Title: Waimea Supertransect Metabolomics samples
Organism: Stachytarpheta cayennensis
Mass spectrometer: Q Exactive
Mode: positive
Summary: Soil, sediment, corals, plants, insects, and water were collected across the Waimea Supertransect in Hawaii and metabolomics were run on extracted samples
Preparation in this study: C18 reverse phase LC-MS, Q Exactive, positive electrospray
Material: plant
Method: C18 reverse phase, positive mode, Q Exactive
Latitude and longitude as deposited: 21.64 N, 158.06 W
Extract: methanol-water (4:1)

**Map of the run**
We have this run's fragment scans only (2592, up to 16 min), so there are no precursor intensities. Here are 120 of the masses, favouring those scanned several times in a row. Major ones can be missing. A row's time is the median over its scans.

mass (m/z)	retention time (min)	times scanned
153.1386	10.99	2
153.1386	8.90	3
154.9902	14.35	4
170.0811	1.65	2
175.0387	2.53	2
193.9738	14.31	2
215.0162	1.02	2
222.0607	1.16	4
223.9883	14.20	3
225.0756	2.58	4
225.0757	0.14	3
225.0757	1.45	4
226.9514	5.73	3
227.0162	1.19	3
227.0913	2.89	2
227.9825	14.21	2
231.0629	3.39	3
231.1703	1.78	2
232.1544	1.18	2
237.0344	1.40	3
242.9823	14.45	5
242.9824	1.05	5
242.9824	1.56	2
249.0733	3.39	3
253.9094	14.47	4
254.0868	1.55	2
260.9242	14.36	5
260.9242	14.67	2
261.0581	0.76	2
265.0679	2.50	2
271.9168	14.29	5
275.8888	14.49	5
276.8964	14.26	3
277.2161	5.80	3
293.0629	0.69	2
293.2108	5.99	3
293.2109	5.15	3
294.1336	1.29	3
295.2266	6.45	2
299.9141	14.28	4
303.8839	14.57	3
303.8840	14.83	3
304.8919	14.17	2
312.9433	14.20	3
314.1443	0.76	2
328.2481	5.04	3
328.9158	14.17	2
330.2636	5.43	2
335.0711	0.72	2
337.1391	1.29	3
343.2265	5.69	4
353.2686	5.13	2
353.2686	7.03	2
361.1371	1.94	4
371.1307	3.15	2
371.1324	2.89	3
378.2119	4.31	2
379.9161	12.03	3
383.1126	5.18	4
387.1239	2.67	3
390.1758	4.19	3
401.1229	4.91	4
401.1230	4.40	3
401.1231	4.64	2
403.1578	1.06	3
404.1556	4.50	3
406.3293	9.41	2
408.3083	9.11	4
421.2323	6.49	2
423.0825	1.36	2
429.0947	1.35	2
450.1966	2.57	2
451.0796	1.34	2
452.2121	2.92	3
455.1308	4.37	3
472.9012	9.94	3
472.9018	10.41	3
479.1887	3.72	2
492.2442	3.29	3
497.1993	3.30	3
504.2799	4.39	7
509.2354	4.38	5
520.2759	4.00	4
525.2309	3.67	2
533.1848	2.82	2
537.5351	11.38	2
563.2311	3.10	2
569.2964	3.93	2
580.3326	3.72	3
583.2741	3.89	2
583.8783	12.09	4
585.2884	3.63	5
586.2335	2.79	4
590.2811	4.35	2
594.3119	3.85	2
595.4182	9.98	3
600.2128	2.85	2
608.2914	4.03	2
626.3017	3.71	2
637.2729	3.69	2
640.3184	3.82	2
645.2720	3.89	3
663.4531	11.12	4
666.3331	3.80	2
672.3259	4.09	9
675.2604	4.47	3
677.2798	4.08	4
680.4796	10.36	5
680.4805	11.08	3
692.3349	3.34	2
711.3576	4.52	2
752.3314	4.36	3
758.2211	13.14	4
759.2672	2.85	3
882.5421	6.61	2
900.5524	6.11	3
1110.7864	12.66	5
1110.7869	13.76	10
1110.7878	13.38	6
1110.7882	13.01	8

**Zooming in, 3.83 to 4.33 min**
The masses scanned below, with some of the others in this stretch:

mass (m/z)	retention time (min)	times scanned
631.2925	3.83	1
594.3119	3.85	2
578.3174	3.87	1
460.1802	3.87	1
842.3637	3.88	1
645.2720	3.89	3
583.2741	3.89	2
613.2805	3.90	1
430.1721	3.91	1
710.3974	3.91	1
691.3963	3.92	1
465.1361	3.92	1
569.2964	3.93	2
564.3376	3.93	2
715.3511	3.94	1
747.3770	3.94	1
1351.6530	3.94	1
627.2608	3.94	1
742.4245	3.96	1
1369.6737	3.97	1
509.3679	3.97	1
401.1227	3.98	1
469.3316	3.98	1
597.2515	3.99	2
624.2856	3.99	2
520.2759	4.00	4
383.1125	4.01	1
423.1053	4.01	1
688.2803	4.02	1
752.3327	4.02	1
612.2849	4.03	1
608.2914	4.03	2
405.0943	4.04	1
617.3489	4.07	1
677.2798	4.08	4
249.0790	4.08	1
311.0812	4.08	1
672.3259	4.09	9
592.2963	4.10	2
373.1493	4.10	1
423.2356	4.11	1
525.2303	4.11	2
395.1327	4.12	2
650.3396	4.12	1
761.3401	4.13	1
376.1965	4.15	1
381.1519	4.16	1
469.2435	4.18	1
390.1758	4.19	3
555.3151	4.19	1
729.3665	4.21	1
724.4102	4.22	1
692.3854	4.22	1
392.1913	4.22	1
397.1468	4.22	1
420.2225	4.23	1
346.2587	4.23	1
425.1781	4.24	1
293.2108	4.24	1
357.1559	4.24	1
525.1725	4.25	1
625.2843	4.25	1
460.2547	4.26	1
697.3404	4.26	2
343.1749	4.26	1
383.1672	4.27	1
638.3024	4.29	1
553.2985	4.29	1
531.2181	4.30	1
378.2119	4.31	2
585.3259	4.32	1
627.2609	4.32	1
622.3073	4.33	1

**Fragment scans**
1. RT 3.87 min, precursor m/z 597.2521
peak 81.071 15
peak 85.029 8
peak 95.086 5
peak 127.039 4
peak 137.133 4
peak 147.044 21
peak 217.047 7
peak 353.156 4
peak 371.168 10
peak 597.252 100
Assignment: Tentative composition C27H42NaO13+. Another ion of the same compound would help confirm this. Confidence 0.63.

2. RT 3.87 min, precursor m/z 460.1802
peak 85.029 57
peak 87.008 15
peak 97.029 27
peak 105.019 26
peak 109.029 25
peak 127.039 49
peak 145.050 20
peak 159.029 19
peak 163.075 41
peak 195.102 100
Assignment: Fragments: 195.102 C11H15O3+, 163.075 C10H11O2+, 127.039 C6H7O3+, 105.019 C3H5O4+, 97.029 C5H5O2+, 85.029 C4H5O2+. C20H30NO11+; most likely C20H26O11 as [M+NH4]+. No structure assigned. Confidence 0.98.
Structure candidates for C20H26O11 [M+NH4]+, most likely first: 0.11 C=CCc1cc(OC)c(OC2OC(COC(=O)CC(=O)O)C(O)C(O)C2O)c(OC)c1 (in silico); 0.89 other

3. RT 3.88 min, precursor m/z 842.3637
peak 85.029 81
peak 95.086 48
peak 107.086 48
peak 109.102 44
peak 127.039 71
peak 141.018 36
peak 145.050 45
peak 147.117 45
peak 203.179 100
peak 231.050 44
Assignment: Fragments with one fitting formula: 145.050 C6H9O4+, 127.039 C6H7O3+, 107.086 C8H11+, 95.086 C7H11+, 85.029 C4H5O2+.

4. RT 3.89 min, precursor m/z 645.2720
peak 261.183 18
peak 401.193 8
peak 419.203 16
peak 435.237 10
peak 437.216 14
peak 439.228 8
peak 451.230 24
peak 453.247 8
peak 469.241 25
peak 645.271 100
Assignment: Assigned ions: 469.241 C22H38NaO9+, 453.247 C22H38NaO8+, 451.230 C22H36NaO8+, 437.216 C21H34NaO8+, 435.237 C22H36NaO7+, 261.183 C15H26NaO2+. C28H46NaO15+; most likely C28H46O15 as [M+Na]+. No structure assigned. Confidence 0.76.

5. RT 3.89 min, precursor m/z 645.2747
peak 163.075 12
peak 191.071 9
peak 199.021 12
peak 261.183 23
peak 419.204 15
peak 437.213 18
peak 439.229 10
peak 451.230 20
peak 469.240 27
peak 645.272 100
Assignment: Assigned ions: 469.240 C22H38NaO9+, 451.230 C22H36NaO8+, 419.204 C21H32NaO7+, 261.183 C15H26NaO2+. C28H46NaO15+; most likely C28H46O15 as [M+Na]+. No structure assigned. Confidence 0.75.

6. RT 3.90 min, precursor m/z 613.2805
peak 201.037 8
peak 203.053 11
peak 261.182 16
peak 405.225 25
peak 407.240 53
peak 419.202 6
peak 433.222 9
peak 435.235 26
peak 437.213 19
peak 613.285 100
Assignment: Tentative composition C25H45N2O15+. Another ion of the same compound would help confirm this. Confidence 0.74.

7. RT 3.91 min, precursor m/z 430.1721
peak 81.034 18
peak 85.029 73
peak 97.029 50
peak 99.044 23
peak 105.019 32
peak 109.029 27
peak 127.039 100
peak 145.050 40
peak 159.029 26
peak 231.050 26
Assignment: Fragment formulas: 127.039 C6H7O3+, 85.029 C4H5O2+. [M+NH4]+ of C19H24O10; a weak lead is C=CCc1ccc(OC2OC(COC(=O)CC(=O)O)C(O)C(O)C2O)c(OC)c1 or something close to it. Confidence 0.50.
Structure candidates for C19H24O10 [M+NH4]+, most likely first: 0.26 C=CCc1ccc(OC2OC(COC(=O)CC(=O)O)C(O)C(O)C2O)c(OC)c1; 0.74 other

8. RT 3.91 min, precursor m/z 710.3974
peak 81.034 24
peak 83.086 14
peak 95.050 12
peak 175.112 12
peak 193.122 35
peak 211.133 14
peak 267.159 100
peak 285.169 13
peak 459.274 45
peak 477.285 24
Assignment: Fragments with one fitting formula: 95.050 C6H7O+, 83.086 C6H11+, 81.034 C5H5O+.

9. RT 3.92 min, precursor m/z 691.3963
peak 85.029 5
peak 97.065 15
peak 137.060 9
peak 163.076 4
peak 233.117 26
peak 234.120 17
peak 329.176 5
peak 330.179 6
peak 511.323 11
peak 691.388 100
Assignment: Fragments with one fitting formula: 97.065 C6H9O+.

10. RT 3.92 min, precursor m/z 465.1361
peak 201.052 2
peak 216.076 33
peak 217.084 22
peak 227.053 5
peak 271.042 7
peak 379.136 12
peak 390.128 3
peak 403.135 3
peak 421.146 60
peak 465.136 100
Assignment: Comes out with scan 2, and the two masses fit one molecule, C20H26O11, as [M+NH4]+ there and [M+Na]+ here. So this ion is probably C20H26NaO11+.
Structure candidates for C20H26O11 [M+Na]+, most likely first: 0.18 CC=Cc1cc(OC)c(OC2OC(COC(=O)CC(=O)O)C(O)C(O)C2O)c(OC)c1 (in silico); 0.82 other

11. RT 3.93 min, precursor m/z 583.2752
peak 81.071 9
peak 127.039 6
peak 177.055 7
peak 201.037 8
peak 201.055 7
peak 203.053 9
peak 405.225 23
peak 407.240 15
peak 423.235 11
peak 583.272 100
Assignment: Peaks explained: 407.240 C21H36NaO6+, 405.225 C21H34NaO6+, 203.053 C6H12NaO6+. Tentative composition C27H44NaO12+. Confidence 0.50.

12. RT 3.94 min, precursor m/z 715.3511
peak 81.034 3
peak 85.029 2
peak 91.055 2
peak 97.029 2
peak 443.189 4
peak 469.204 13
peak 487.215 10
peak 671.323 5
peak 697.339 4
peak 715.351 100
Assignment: Fragments: 487.215 C21H36NaO11+, 469.204 C21H34NaO10+, 443.189 C19H32NaO10+. Tentative composition C33H56NaO15+. Confidence 0.59.

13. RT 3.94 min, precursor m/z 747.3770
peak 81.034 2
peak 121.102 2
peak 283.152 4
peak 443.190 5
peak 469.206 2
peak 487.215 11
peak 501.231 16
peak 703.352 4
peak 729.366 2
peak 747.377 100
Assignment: Assigned product ions: 703.352 C32H56NaO15+, 501.231 C22H38NaO11+, 487.215 C21H36NaO11+, 443.190 C19H32NaO10+. C34H60NaO16+; most likely C34H60O16 as [M+Na]+. No structure assigned. Confidence 0.75.

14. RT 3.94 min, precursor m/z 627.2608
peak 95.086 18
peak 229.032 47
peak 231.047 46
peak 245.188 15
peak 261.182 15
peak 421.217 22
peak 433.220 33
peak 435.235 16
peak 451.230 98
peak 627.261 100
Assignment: Tentative composition C28H44NaO14+. Another ion of the same compound would help confirm this. Confidence 0.53.

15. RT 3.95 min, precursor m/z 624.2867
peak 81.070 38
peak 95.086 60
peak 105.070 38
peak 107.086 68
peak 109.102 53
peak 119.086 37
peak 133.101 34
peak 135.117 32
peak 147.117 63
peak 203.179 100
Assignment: Peaks explained: 203.179 C15H23+, 147.117 C11H15+, 107.086 C8H11+, 95.086 C7H11+. C27H46NO15+; most likely C27H42O15 as [M+NH4]+. No structure assigned. Confidence 0.78.

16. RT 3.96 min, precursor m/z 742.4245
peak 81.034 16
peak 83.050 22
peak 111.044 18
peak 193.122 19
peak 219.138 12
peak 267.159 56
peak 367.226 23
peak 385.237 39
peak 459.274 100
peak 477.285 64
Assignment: Appears at about the same time as scan 13, and together they fit one molecule, C34H60O16, as [M+Na]+ there and [M+NH4]+ here. That would make the ion C34H64NO16+.

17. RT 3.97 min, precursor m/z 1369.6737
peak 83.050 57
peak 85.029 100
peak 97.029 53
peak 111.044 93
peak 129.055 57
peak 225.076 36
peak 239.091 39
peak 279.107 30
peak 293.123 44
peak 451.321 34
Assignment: Fragments with one fitting formula: 129.055 C6H9O3+, 111.044 C6H7O2+, 97.029 C5H5O2+, 85.029 C4H5O2+, 83.050 C5H7O+.

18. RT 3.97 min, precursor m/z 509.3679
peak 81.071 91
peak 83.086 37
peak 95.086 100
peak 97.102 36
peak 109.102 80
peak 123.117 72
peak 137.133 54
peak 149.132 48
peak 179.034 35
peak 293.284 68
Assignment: Ranked ion formulas (unconfirmed): C26H53O9+ 0.81. The first would be C26H52O9 as [M+H]+. If C26H53O9+: fragments: 149.132 C11H17+, 137.133 C10H17+, 123.117 C9H15+, 109.102 C8H13+, 95.086 C7H11+, 81.071 C6H9+.

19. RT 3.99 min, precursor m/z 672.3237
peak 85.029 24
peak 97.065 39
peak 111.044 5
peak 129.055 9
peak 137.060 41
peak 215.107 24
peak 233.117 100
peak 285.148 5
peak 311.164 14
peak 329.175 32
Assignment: Ranked ion formulas (unconfirmed): C32H50NO14+ 0.31. Fragments with one fitting formula: 129.055 C6H9O3+, 111.044 C6H7O2+, 97.065 C6H9O+, 85.029 C4H5O2+.

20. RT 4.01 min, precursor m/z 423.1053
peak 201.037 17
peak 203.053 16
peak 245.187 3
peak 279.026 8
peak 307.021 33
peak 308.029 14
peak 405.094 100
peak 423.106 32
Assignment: Peaks explained: 405.094 C21H18NaO7+, 307.021 C15H8NaO6+. Tentative composition C21H20NaO8+. Confidence 0.60.

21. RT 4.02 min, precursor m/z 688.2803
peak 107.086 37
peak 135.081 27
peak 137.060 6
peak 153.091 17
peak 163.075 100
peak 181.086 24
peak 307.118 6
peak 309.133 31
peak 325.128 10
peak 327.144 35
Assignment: Peaks explained: 327.144 C16H23O7+, 309.133 C16H21O6+, 181.086 C10H13O3+, 163.075 C10H11O2+, 135.081 C9H11O+, 107.086 C8H11+. C31H46NO16+; most likely C31H42O16 as [M+NH4]+. No structure assigned. Confidence 0.94.

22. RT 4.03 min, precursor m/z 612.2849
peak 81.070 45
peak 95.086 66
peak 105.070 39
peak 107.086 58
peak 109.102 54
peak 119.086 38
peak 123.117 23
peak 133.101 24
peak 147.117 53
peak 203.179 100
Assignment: Ranked ion formulas (unconfirmed): C26H46NO15+ 0.63. The first would be C26H42O15 as [M+NH4]+. If C26H46NO15+: peaks explained: 203.179 C15H23+, 109.102 C8H13+, 107.086 C8H11+, 95.086 C7H11+.

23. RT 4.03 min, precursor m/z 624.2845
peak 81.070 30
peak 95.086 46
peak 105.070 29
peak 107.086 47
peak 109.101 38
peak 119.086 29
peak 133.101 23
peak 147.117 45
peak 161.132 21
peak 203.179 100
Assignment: Fragment formulas: 203.179 C15H23+, 147.117 C11H15+, 109.101 C8H13+, 107.086 C8H11+, 95.086 C7H11+, 81.070 C6H9+. C27H46NO15+; most likely C27H42O15 as [M+NH4]+. No structure assigned. Confidence 0.78.

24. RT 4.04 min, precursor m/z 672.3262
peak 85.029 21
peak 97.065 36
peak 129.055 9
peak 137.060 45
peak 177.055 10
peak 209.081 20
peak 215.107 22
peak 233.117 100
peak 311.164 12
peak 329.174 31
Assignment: Fragments with one fitting formula: 129.055 C6H9O3+, 97.065 C6H9O+, 85.029 C4H5O2+.

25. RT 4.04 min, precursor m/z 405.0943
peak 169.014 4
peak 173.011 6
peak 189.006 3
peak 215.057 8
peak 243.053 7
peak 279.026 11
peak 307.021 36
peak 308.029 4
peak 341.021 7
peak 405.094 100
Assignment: Tentative composition C21H18NaO7+. A better scan would help confirm this. Confidence 0.73.

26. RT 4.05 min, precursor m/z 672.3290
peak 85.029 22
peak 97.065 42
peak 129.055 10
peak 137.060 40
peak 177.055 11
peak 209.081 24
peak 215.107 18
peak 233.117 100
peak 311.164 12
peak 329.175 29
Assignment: Ranked ion formulas (unconfirmed): C36H51NO9P+ 0.23; C25H54NO19+ 0.13. Fragments with one fitting formula: 129.055 C6H9O3+, 97.065 C6H9O+, 85.029 C4H5O2+.

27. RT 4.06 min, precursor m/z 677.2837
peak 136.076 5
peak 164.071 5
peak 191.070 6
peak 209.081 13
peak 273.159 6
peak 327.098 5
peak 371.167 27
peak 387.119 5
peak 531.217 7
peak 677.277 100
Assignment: Ranked ion formulas (unconfirmed): C38H42N2NaO8+ 0.09. Fragments with one fitting formula: 136.076 C8H10NO+.

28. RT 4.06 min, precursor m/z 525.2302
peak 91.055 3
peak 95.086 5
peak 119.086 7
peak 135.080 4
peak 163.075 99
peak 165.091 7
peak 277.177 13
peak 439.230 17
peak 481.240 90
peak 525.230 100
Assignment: Assigned ions: 481.240 C23H38NaO9+, 163.075 C10H11O2+. C24H38NaO11+; most likely C24H38O11 as [M+Na]+. No structure assigned. Confidence 0.74.

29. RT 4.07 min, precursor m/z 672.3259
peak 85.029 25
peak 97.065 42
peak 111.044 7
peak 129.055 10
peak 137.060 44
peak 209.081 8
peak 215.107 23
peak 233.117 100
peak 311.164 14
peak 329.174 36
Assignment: Fragments with one fitting formula: 129.055 C6H9O3+, 111.044 C6H7O2+, 97.065 C6H9O+, 85.029 C4H5O2+.

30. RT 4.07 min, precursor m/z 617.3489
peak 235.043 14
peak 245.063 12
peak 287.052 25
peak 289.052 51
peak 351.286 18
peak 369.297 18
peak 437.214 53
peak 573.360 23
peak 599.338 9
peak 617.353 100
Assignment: Assigned ions: 573.360 C28H54NaO10+, 245.063 C8H14NaO7+, 235.043 C6H12NaO8+. Tentative composition C29H54NaO12+.

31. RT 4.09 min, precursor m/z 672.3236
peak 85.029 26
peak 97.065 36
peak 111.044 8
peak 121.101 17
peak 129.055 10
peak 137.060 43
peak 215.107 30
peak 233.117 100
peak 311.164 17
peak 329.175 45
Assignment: Ranked ion formulas (unconfirmed): C32H50NO14+ 0.36. Fragments with one fitting formula: 129.055 C6H9O3+, 121.101 C9H13+, 111.044 C6H7O2+, 97.065 C6H9O+, 85.029 C4H5O2+.

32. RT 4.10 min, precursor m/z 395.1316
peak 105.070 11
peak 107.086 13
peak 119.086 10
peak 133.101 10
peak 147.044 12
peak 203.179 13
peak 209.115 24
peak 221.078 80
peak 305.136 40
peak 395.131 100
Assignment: Assigned ions: 305.136 C15H22NaO5+, 221.078 C10H14NaO4+, 209.115 C10H18NaO3+, 107.086 C8H11+. C17H24NaO9+; most likely C17H24O9 as [M+Na]+. No structure assigned. Confidence 0.91.

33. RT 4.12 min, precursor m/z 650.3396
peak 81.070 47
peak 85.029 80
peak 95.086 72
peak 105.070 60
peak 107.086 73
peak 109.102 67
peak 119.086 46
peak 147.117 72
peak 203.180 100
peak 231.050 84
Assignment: Peaks explained: 231.050 C9H11O7+, 203.180 C15H23+, 147.117 C11H15+, 107.086 C8H11+, 95.086 C7H11+, 85.029 C4H5O2+. C30H52NO14+; most likely C30H48O14 as [M+NH4]+. No structure assigned. Confidence 0.97. Likely class: Prenol lipids.

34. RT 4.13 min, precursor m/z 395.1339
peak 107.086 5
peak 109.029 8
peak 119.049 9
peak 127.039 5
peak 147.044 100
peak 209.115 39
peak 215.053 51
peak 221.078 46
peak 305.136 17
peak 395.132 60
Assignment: Fragment formulas: 305.136 C15H22NaO5+, 221.078 C10H14NaO4+, 215.053 C7H12NaO6+, 209.115 C10H18NaO3+, 147.044 C9H7O2+, 119.049 C8H7O+. Tentative composition C17H24NaO9+. Confidence 0.61.

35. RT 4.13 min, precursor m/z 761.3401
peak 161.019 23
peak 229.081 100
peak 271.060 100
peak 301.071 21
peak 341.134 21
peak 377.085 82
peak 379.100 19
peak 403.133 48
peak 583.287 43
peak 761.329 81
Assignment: Not annotated.

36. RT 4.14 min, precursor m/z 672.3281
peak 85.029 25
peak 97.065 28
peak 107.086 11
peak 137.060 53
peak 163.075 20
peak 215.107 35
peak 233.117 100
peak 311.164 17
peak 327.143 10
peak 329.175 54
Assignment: Ranked ion formulas (unconfirmed): C25H54NO19+ 0.32. Fragments with one fitting formula: 107.086 C8H11+, 97.065 C6H9O+, 85.029 C4H5O2+.

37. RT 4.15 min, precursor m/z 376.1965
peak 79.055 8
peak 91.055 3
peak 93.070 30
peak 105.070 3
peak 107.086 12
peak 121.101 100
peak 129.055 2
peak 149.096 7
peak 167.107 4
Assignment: C17H30NO8+; most likely C17H26O8 as [M+NH4]+. No structure assigned. Confidence 0.98.

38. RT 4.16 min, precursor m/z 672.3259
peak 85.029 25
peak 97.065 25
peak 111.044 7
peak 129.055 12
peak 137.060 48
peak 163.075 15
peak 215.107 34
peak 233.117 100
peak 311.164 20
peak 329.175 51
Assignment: Fragments with one fitting formula: 129.055 C6H9O3+, 111.044 C6H7O2+, 97.065 C6H9O+, 85.029 C4H5O2+.

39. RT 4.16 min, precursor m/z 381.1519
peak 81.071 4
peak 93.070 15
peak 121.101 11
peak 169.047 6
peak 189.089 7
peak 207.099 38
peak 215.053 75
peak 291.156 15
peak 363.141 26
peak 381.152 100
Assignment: Appears at about the same time as scan 37, and together they fit one molecule, C17H26O8, as [M+NH4]+ there and [M+Na]+ here. The ion is then C17H26NaO8+.

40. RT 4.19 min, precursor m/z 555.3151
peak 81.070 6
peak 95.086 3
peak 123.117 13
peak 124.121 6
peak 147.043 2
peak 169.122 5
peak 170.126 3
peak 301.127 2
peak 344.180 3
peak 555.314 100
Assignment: Fragments with one fitting formula: 169.122 C10H17O2+, 123.117 C9H15+, 95.086 C7H11+, 81.070 C6H9+.

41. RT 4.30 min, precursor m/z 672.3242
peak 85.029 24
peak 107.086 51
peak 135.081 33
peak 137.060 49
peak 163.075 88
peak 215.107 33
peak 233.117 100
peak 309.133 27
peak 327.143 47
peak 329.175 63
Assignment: Tentative composition C32H50NO14+. Another ion of the same compound would help confirm this. Confidence 0.69.

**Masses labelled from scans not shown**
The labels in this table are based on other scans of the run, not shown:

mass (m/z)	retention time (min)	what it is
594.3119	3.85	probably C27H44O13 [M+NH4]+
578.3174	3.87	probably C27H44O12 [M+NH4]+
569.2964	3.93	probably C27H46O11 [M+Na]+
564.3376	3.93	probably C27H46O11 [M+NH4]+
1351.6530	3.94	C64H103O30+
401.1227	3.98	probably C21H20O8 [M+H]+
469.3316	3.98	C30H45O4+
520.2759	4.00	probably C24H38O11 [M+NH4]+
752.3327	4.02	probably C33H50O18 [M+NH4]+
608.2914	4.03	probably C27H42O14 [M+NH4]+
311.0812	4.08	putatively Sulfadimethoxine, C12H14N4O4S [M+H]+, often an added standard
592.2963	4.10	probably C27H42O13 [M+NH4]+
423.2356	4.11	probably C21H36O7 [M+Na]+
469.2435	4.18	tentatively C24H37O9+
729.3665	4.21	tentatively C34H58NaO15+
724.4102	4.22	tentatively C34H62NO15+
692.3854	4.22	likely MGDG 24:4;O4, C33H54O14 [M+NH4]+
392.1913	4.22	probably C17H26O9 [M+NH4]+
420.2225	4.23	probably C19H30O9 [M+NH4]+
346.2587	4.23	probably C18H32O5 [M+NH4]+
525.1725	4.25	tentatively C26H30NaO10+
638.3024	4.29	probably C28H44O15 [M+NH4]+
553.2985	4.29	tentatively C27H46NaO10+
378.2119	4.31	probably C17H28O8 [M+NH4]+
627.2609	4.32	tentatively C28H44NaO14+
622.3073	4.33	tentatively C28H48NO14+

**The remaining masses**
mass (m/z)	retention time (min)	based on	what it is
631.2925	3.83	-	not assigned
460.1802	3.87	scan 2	probably C20H26O11 [M+NH4]+
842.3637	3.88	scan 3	not assigned
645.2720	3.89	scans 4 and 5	probably C28H46O15 [M+Na]+
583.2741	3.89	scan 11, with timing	probably [M+Na]+ of the molecule that gives 578.3174 (C27H44O12)
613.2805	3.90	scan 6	tentatively C25H45N2O15+
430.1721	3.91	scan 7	tentatively C=CCc1ccc(OC2OC(COC(=O)CC(=O)O)C(O)C(O)C2O)c(OC)c1 or an isomer, C19H24O10 [M+NH4]+
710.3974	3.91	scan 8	not assigned
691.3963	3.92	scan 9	not assigned
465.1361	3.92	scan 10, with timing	probably [M+Na]+ of the molecule that gives 460.1802 (C20H26O11)
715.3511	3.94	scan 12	tentatively C33H56NaO15+
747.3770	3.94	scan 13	probably C34H60O16 [M+Na]+
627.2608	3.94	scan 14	tentatively C28H44NaO14+
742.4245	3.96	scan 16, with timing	probably [M+NH4]+ of the molecule that gives 747.3770 (C34H60O16)
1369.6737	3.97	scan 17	not assigned
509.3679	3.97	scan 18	not assigned
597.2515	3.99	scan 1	tentatively C27H42NaO13+
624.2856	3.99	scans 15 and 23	probably C27H42O15 [M+NH4]+
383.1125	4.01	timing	probably [M+H-H2O]+ of the molecule that gives 401.1227 (C21H20O8)
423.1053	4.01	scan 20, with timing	probably [M+Na]+ of the molecule that gives 401.1227 (C21H20O8)
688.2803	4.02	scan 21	probably C31H42O16 [M+NH4]+
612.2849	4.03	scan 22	not assigned
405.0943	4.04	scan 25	tentatively C21H18NaO7+
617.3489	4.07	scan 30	tentatively C29H54NaO12+
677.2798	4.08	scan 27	not assigned
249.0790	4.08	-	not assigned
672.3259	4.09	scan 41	tentatively C32H50NO14+
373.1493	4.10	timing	probably [M+H]+ of the molecule that gives 395.1327 (C17H24O9)
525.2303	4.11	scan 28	probably C24H38O11 [M+Na]+
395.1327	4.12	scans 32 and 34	probably C17H24O9 [M+Na]+
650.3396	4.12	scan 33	probably C30H48O14 [M+NH4]+
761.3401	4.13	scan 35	not assigned
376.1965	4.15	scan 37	probably C17H26O8 [M+NH4]+
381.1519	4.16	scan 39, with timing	probably [M+Na]+ of the molecule that gives 376.1965 (C17H26O8)
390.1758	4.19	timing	probably [M+NH4]+ of the molecule that gives 395.1327 (C17H24O9)
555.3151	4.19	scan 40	not assigned
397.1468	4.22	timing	probably [M+Na]+ of the molecule that gives 392.1913 (C17H26O9)
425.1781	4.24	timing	probably [M+Na]+ of the molecule that gives 420.2225 (C19H30O9)
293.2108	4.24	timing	probably [M+H-2H2O]+ of the molecule that gives 346.2587 (C18H32O5)
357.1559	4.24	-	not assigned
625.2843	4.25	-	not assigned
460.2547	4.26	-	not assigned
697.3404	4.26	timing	probably [M+Na]+ of the molecule that gives 692.3854 (likely MGDG 24:4;O4)
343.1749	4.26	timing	probably [M+H-H2O]+ of the molecule that gives 378.2119 (C17H28O8)
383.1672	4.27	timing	probably [M+Na]+ of the molecule that gives 378.2119 (C17H28O8)
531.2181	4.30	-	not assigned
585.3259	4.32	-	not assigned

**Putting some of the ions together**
- At 3.87 min, 2 masses probably come from one molecule, C27H44O12: 578.3174 [M+NH4]+ and 583.2741 [M+Na]+.
- At 3.87 min, 2 masses probably come from one molecule, C20H26O11: 460.1802 [M+NH4]+ and 465.1361 [M+Na]+.
- At 3.94 min, 2 masses probably come from one molecule, C34H60O16: 747.3770 [M+Na]+ and 742.4245 [M+NH4]+.
- At 3.98 min, 3 masses probably come from one molecule, C21H20O8: 401.1227 [M+H]+, 423.1053 [M+Na]+ and 383.1125 [M+H-H2O]+.
- At 4.12 min, 3 masses probably come from one molecule, C17H24O9: 395.1327 [M+Na]+, 373.1493 [M+H]+ and 390.1758 [M+NH4]+.
- At 4.15 min, 2 masses probably come from one molecule, C17H26O8: 376.1965 [M+NH4]+ and 381.1519 [M+Na]+.
- At 4.22 min, 2 masses probably come from one molecule, likely MGDG 24:4;O4 (C33H54O14): 692.3854 [M+NH4]+ and 697.3404 [M+Na]+.
- At 4.22 min, 2 masses probably come from one molecule, C17H26O9: 392.1913 [M+NH4]+ and 397.1468 [M+Na]+.
- At 4.23 min, 2 masses probably come from one molecule, C19H30O9: 420.2225 [M+NH4]+ and 425.1781 [M+Na]+.
- At 4.23 min, 2 masses probably come from one molecule, C18H32O5: 346.2587 [M+NH4]+ and 293.2108 [M+H-2H2O]+.
- At 4.31 min, 3 masses probably come from one molecule, C17H28O8: 378.2119 [M+NH4]+, 383.1672 [M+Na]+ and 343.1749 [M+H-H2O]+.